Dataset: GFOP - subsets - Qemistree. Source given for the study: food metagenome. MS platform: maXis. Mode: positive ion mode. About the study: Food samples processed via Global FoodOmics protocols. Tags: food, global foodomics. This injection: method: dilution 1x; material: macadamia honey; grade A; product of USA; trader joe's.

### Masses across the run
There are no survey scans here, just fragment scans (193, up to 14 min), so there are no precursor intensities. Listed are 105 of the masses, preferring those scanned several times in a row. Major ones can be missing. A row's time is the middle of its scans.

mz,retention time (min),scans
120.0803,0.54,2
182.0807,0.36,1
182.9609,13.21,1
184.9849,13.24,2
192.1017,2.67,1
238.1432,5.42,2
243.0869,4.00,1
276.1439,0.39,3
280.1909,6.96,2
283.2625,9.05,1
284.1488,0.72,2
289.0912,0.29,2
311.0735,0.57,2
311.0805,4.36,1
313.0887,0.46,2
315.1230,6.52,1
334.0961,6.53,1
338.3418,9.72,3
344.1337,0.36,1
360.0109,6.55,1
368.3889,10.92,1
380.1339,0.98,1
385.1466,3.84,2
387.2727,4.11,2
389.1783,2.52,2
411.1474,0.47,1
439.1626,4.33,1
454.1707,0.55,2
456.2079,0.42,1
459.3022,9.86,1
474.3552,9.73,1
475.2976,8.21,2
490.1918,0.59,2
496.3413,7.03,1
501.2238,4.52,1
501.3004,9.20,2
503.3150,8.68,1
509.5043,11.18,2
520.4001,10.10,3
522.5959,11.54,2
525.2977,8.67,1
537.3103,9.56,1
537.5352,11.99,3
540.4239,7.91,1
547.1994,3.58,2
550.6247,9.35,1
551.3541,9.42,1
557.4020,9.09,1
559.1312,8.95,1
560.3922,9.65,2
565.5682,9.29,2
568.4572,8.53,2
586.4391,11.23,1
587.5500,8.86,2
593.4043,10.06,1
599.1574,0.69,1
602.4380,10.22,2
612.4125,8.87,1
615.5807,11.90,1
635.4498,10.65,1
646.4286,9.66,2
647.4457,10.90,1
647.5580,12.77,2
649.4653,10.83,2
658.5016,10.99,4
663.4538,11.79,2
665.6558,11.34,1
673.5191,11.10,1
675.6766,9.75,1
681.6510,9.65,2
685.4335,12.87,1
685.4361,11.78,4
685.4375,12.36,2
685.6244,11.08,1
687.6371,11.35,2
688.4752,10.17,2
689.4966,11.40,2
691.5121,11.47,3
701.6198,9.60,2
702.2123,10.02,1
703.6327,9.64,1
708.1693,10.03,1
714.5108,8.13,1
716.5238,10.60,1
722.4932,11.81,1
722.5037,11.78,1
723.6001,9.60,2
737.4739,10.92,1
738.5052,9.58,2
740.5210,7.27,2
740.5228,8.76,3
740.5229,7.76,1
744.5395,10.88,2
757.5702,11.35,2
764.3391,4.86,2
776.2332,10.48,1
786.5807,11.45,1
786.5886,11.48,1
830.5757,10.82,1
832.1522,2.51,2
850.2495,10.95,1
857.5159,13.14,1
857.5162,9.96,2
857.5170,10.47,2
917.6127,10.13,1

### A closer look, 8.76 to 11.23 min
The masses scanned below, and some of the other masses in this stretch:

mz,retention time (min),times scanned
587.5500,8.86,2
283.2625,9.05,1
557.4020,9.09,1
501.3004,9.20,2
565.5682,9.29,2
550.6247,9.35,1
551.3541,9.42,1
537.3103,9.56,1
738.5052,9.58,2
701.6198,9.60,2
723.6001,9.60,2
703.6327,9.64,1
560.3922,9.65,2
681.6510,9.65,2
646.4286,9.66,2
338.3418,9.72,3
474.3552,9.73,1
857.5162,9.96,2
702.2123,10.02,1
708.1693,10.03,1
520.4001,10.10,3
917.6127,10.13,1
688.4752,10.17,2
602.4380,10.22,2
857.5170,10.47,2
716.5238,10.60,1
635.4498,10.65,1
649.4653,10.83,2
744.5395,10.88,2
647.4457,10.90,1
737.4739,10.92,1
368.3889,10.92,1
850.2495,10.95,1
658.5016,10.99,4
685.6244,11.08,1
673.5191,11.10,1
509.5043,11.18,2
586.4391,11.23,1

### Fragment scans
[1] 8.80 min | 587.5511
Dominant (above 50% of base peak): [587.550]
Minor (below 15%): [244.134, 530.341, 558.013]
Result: Tentative composition C36H72N2NaO2+. This ion alone may not settle the call.

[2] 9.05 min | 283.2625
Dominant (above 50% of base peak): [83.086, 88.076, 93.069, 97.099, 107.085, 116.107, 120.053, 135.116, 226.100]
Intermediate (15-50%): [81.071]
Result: Ion formula C18H35O2+; adduct and structure open. Much of the strong signal is not assigned to this ion.

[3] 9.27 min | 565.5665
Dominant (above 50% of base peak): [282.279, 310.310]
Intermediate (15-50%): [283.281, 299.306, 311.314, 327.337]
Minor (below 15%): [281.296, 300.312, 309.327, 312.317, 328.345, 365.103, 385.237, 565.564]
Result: Tentatively N-[2-(hexadecanoylamino)ethyl]octadecanamide, CCCCCCCCCCCCCCCCCC(=O)NCCNC(=O)CCCCCCCCCCCCCCC or a related isomer (C36H72N2O2, [M+H]+). (p = 0.52). Likely class: Fatty Acyls.
Annotated peaks:
- 281.296 C18H37N2+
- 282.279 C18H36NO+
- 299.306 C18H39N2O+
- 309.327 C20H41N2+
- 310.310 C20H40NO+
- 327.337 C20H43N2O+
- 565.564 C36H73N2O2+ precursor
Chance of each structure for C36H72N2O2 [M+H]+:
- N-[2-(hexadecanoylamino)ethyl]octadecanamide, CCCCCCCCCCCCCCCCCC(=O)NCCNC(=O)CCCCCCCCCCCCCCC: 0.43
- something else: 0.57

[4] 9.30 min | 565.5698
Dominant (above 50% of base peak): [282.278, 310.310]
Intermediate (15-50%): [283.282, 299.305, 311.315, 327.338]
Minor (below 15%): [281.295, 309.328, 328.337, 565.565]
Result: Tentatively N-[2-(hexadecanoylamino)ethyl]octadecanamide, CCCCCCCCCCCCCCCCCC(=O)NCCNC(=O)CCCCCCCCCCCCCCC or a related isomer (C36H72N2O2, [M+H]+). (p = 0.52).
Annotated peaks:
- 281.295 C18H37N2+
- 282.278 C18H36NO+
- 299.305 C18H39N2O+
- 309.328 C20H41N2+
- 310.310 C20H40NO+
- 327.338 C20H43N2O+
- 565.565 C36H73N2O2+ precursor
Chance of each structure for C36H72N2O2 [M+H]+:
- N-[2-(hexadecanoylamino)ethyl]octadecanamide, CCCCCCCCCCCCCCCCCC(=O)NCCNC(=O)CCCCCCCCCCCCCCC: 0.43
- something else: 0.57

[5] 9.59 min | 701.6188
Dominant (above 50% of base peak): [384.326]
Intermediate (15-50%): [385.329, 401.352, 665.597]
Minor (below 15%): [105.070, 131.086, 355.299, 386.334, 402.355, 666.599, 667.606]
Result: Tentative composition C44H81N2O4+. (p = 0.67).
Annotated peaks:
- 355.299 C25H39O+
- 384.326 C26H42NO+
- 401.352 C26H45N2O+
- 665.597 C44H77N2O2+ loss of 2 H2O
Chance of each structure for C44H80N2O4 [M+H]+:
- CCCCCCC(O)CCCCCCCCCCC(=O)NCc1cccc(CNC(=O)CCCCCCCCCCC(O)CCCCCC)c1: 0.28
- CCCCCCC(O)CCCCCCCCCCC(=O)NCc1ccc(CNC(=O)CCCCCCCCCCC(O)CCCCCC)cc1: 0.17
- CCCCCCCC(O)CCCCCCCCCC(=O)NCc1cccc(CNC(=O)CCCCCCCCCC(O)CCCCCCC)c1: 0.03
- something else: 0.52

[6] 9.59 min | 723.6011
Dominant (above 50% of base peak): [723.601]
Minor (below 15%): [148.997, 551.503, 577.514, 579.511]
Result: Tentative composition C44H80N2NaO4+. This ion alone may not settle the call. (p = 0.73)

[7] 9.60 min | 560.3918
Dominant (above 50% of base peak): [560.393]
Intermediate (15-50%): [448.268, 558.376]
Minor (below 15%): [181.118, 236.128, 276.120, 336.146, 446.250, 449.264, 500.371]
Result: Tentative composition C31H55NNaO6+. This scan alone may not settle the call. (p = 0.87).
Annotated peaks:
- 236.128 C13H18NO3+
- 276.120 C13H19NNaO4+
- 446.250 C23H37NNaO6+
- 448.268 C23H39NNaO6+
- 500.371 C29H51NNaO4+ loss of C2H4O2
- 560.393 C31H55NNaO6+ precursor

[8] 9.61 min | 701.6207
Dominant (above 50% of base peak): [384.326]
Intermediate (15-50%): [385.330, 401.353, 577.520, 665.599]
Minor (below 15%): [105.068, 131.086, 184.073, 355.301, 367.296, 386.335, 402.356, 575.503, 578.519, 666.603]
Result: Likely formula C44H80N2O4 ([M+H]+, ion C44H81N2O4+). (p = 0.77).
Annotated peaks:
- 131.086 C10H11+
- 355.301 C25H39O+
- 384.326 C26H42NO+
- 401.353 C26H45N2O+
- 575.503 C37H67O4+
- 577.520 C37H69O4+
- 665.599 C44H77N2O2+ loss of 2 H2O
Chance of each structure for C44H80N2O4 [M+H]+:
- CCCCCCC(O)CCCCCCCCCCC(=O)NCc1cccc(CNC(=O)CCCCCCCCCCC(O)CCCCCC)c1: 0.14
- CCCCCCC(O)CCCCCCCCCCC(=O)NCc1ccc(CNC(=O)CCCCCCCCCCC(O)CCCCCC)cc1: 0.07
- CCCC(O)CCCCCCCCCCCCCC(=O)NCc1cccc(CNC(=O)CCCCCCCCCCCCCC(O)CCC)c1: 0.03
- something else: 0.76

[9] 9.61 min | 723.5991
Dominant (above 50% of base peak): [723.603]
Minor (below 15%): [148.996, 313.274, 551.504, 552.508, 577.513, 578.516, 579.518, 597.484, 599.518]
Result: Elutes with scan 8, and the two masses fit one molecule, C44H80N2O4, as [M+H]+ there and [M+Na]+ here. So this ion is probably C44H80N2NaO4+.
Annotated peaks:
- 148.996 C4H2N2NaO3+
- 313.274 C19H37O3+
- 551.504 C35H67O4+
- 552.508 C36H67NNaO+
- 577.513 C35H70NaO4+
- 578.516 C36H68NO4+
- 723.603 C44H80N2NaO4+ precursor

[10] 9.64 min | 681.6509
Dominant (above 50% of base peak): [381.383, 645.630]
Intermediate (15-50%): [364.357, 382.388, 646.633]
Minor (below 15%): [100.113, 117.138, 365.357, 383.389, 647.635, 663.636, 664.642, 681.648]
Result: Tentatively CCCCCCC(O)CCCCCCCCCCC(=O)NCCCCCCNC(=O)CCCCCCCCCCC(O)CCCCCC or a related isomer (C42H84N2O4, [M+H]+). (p = 0.51).
Annotated peaks:
- 100.113 C6H14N+
- 364.357 C24H46NO+
- 381.383 C24H49N2O+
- 645.630 C42H81N2O2+ loss of 2 H2O
- 663.636 C42H83N2O3+ loss of H2O
- 681.648 C42H85N2O4+ precursor

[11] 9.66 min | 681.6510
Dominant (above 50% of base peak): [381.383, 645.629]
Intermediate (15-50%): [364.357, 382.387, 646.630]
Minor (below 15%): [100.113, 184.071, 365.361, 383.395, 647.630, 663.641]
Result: Tentatively CCCCCCC(O)CCCCCCCCCCC(=O)NCCCCCCNC(=O)CCCCCCCCCCC(O)CCCCCC or a related isomer (C42H84N2O4, [M+H]+). (p = 0.51).
Annotated peaks:
- 364.357 C24H46NO+
- 381.383 C24H49N2O+
- 645.629 C42H81N2O2+ loss of 2 H2O
- 663.641 C42H83N2O3+ loss of H2O

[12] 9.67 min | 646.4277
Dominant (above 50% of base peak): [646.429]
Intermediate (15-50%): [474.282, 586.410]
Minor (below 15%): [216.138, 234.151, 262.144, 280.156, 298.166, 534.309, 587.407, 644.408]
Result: Tentative composition C35H61NNaO8+. (p = 0.69).
Annotated peaks:
- 216.138 C14H18NO+
- 262.144 C15H20NO3+
- 298.166 C15H24NO5+
- 474.282 C25H41NNaO6+
- 646.429 C35H61NNaO8+ precursor

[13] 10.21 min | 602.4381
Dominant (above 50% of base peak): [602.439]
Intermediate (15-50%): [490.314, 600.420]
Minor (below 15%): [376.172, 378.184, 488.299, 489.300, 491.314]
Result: Ranked ion formulas (unconfirmed): C31H60N3O8+ 0.20. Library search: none.

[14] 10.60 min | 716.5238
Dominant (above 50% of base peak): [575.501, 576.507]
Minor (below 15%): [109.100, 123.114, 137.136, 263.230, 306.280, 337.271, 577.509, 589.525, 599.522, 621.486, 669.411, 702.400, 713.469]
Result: Fragments are those of a phosphatidylethanolamine. Mass fits PE 34:2, C39H74NO8P, as [M+H]+.
Annotated peaks:
- 306.280 C20H36NO+
- 575.501 C37H67O4+
- 576.507 C37H68O4+•
- 621.486 C34H70O7P+ loss of C5H5NO

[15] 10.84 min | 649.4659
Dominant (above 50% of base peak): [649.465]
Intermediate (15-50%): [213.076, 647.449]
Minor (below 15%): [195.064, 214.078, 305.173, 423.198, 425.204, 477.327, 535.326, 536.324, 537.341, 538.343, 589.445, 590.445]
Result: Neutral losses: C2H4O2 to 589.445. Ranked ion formulas (unconfirmed): C36H66NaO8+ 0.22. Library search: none.

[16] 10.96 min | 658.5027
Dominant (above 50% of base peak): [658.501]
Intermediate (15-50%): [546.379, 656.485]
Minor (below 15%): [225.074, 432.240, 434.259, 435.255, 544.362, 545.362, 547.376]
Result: Ranked ion formulas (unconfirmed): C40H68NO6+ 0.30. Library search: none.

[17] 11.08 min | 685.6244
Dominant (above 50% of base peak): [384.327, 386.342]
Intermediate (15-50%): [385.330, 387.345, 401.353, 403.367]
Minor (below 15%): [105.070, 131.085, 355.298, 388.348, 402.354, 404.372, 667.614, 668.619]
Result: Tentative composition C44H81N2O3+. (p = 0.59).
Annotated peaks:
- 105.070 C8H9+
- 355.298 C25H39O+
- 384.327 C26H42NO+
- 386.342 C26H44NO+
- 401.353 C26H45N2O+
- 403.367 C26H47N2O+
- 667.614 C44H79N2O2+ loss of H2O
Chance of each structure for C44H80N2O3 [M+H]+:
- CCCCCCCCCCCCCCCCCC(=O)NCc1cccc(CNC(=O)CCCCCCCCCCC(O)CCCCCC)c1: 0.26
- something else: 0.74

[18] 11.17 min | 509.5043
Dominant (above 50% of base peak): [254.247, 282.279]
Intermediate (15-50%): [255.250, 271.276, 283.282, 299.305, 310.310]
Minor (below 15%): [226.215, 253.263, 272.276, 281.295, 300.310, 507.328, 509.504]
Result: Tentatively N-[2-(tetradecanoylamino)ethyl]hexadecanamide, CCCCCCCCCCCCCCCC(=O)NCCNC(=O)CCCCCCCCCCCCC or a related isomer (C32H64N2O2, [M+H]+). (p = 0.50).
Annotated peaks:
- 226.215 C14H28NO+
- 253.263 C16H33N2+
- 254.247 C16H32NO+
- 271.276 C16H35N2O+
- 281.295 C18H37N2+
- 282.279 C18H36NO+
- 299.305 C18H39N2O+
- 310.310 C20H40NO+
- 509.504 C32H65N2O2+ precursor

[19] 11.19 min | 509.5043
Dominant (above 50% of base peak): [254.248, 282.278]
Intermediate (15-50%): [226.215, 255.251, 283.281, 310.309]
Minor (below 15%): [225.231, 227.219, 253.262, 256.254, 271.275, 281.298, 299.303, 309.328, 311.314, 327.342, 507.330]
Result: Tentatively N-[2-(tetradecanoylamino)ethyl]hexadecanamide, CCCCCCCCCCCCCCCC(=O)NCCNC(=O)CCCCCCCCCCCCC or a related isomer (C32H64N2O2, [M+H]+). (p = 0.50). Likely class: Fatty Acyls.
Annotated peaks:
- 226.215 C14H28NO+
- 253.262 C16H33N2+
- 254.248 C16H32NO+
- 271.275 C16H35N2O+
- 282.278 C18H36NO+
- 310.309 C20H40NO+

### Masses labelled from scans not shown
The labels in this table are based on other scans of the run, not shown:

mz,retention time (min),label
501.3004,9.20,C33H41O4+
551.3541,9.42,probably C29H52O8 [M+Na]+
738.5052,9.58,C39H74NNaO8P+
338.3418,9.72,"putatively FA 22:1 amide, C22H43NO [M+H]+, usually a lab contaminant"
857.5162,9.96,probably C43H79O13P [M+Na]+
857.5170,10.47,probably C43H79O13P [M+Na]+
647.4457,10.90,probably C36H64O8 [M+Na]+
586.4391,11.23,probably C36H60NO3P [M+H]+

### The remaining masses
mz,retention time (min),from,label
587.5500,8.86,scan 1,tentatively C36H72N2NaO2+
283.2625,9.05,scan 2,probably C18H35O2+ (the spectrum may be mixed)
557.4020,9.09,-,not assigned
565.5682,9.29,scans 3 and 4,"tentatively N-[2-(hexadecanoylamino)ethyl]octadecanamide or an isomer, C36H72N2O2 [M+H]+, usually a lab contaminant"
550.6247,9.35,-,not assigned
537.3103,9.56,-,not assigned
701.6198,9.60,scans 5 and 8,probably C44H80N2O4 [M+H]+
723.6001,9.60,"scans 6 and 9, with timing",probably [M+Na]+ of the molecule that gives 701.6198 (C44H80N2O4)
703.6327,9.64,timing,"probably [M+Na]+ of the molecule that gives 681.6510 (C42H84N2O4), usually a lab contaminant"
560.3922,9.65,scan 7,tentatively C31H55NNaO6+
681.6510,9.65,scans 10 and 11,"tentatively CCCCCCC(O)CCCCCCCCCCC(=O)NCCCCCCNC(=O)CCCCCCCCCCC(O)CCCCCC or an isomer, C42H84N2O4 [M+H]+, usually a lab contaminant"
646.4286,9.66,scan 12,tentatively C35H61NNaO8+
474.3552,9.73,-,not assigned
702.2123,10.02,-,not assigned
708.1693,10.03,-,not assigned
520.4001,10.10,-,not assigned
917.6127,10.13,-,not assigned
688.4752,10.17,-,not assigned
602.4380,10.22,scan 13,not assigned
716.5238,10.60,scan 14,"PE 34:2, C39H74NO8P [M+H]+"
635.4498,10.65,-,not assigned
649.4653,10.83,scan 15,not assigned
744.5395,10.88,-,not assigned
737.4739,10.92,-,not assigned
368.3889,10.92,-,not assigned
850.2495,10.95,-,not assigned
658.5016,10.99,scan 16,not assigned
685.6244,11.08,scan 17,tentatively C44H81N2O3+
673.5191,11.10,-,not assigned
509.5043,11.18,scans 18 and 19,"tentatively N-[2-(tetradecanoylamino)ethyl]hexadecanamide or an isomer, C32H64N2O2 [M+H]+, usually a lab contaminant"

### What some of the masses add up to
- At 9.60 min, 2 masses probably come from one molecule, C44H80N2O4: 701.6198 [M+H]+ and 723.6001 [M+Na]+.
- At 9.65 min, 2 masses probably come from one molecule, tentatively CCCCCCC(O)CCCCCCCCCCC(=O)NCCCCCCNC(=O)CCCCCCCCCCC(O)CCCCCC or an isomer (C42H84N2O4), usually a lab contaminant: 681.6510 [M+H]+ and 703.6327 [M+Na]+.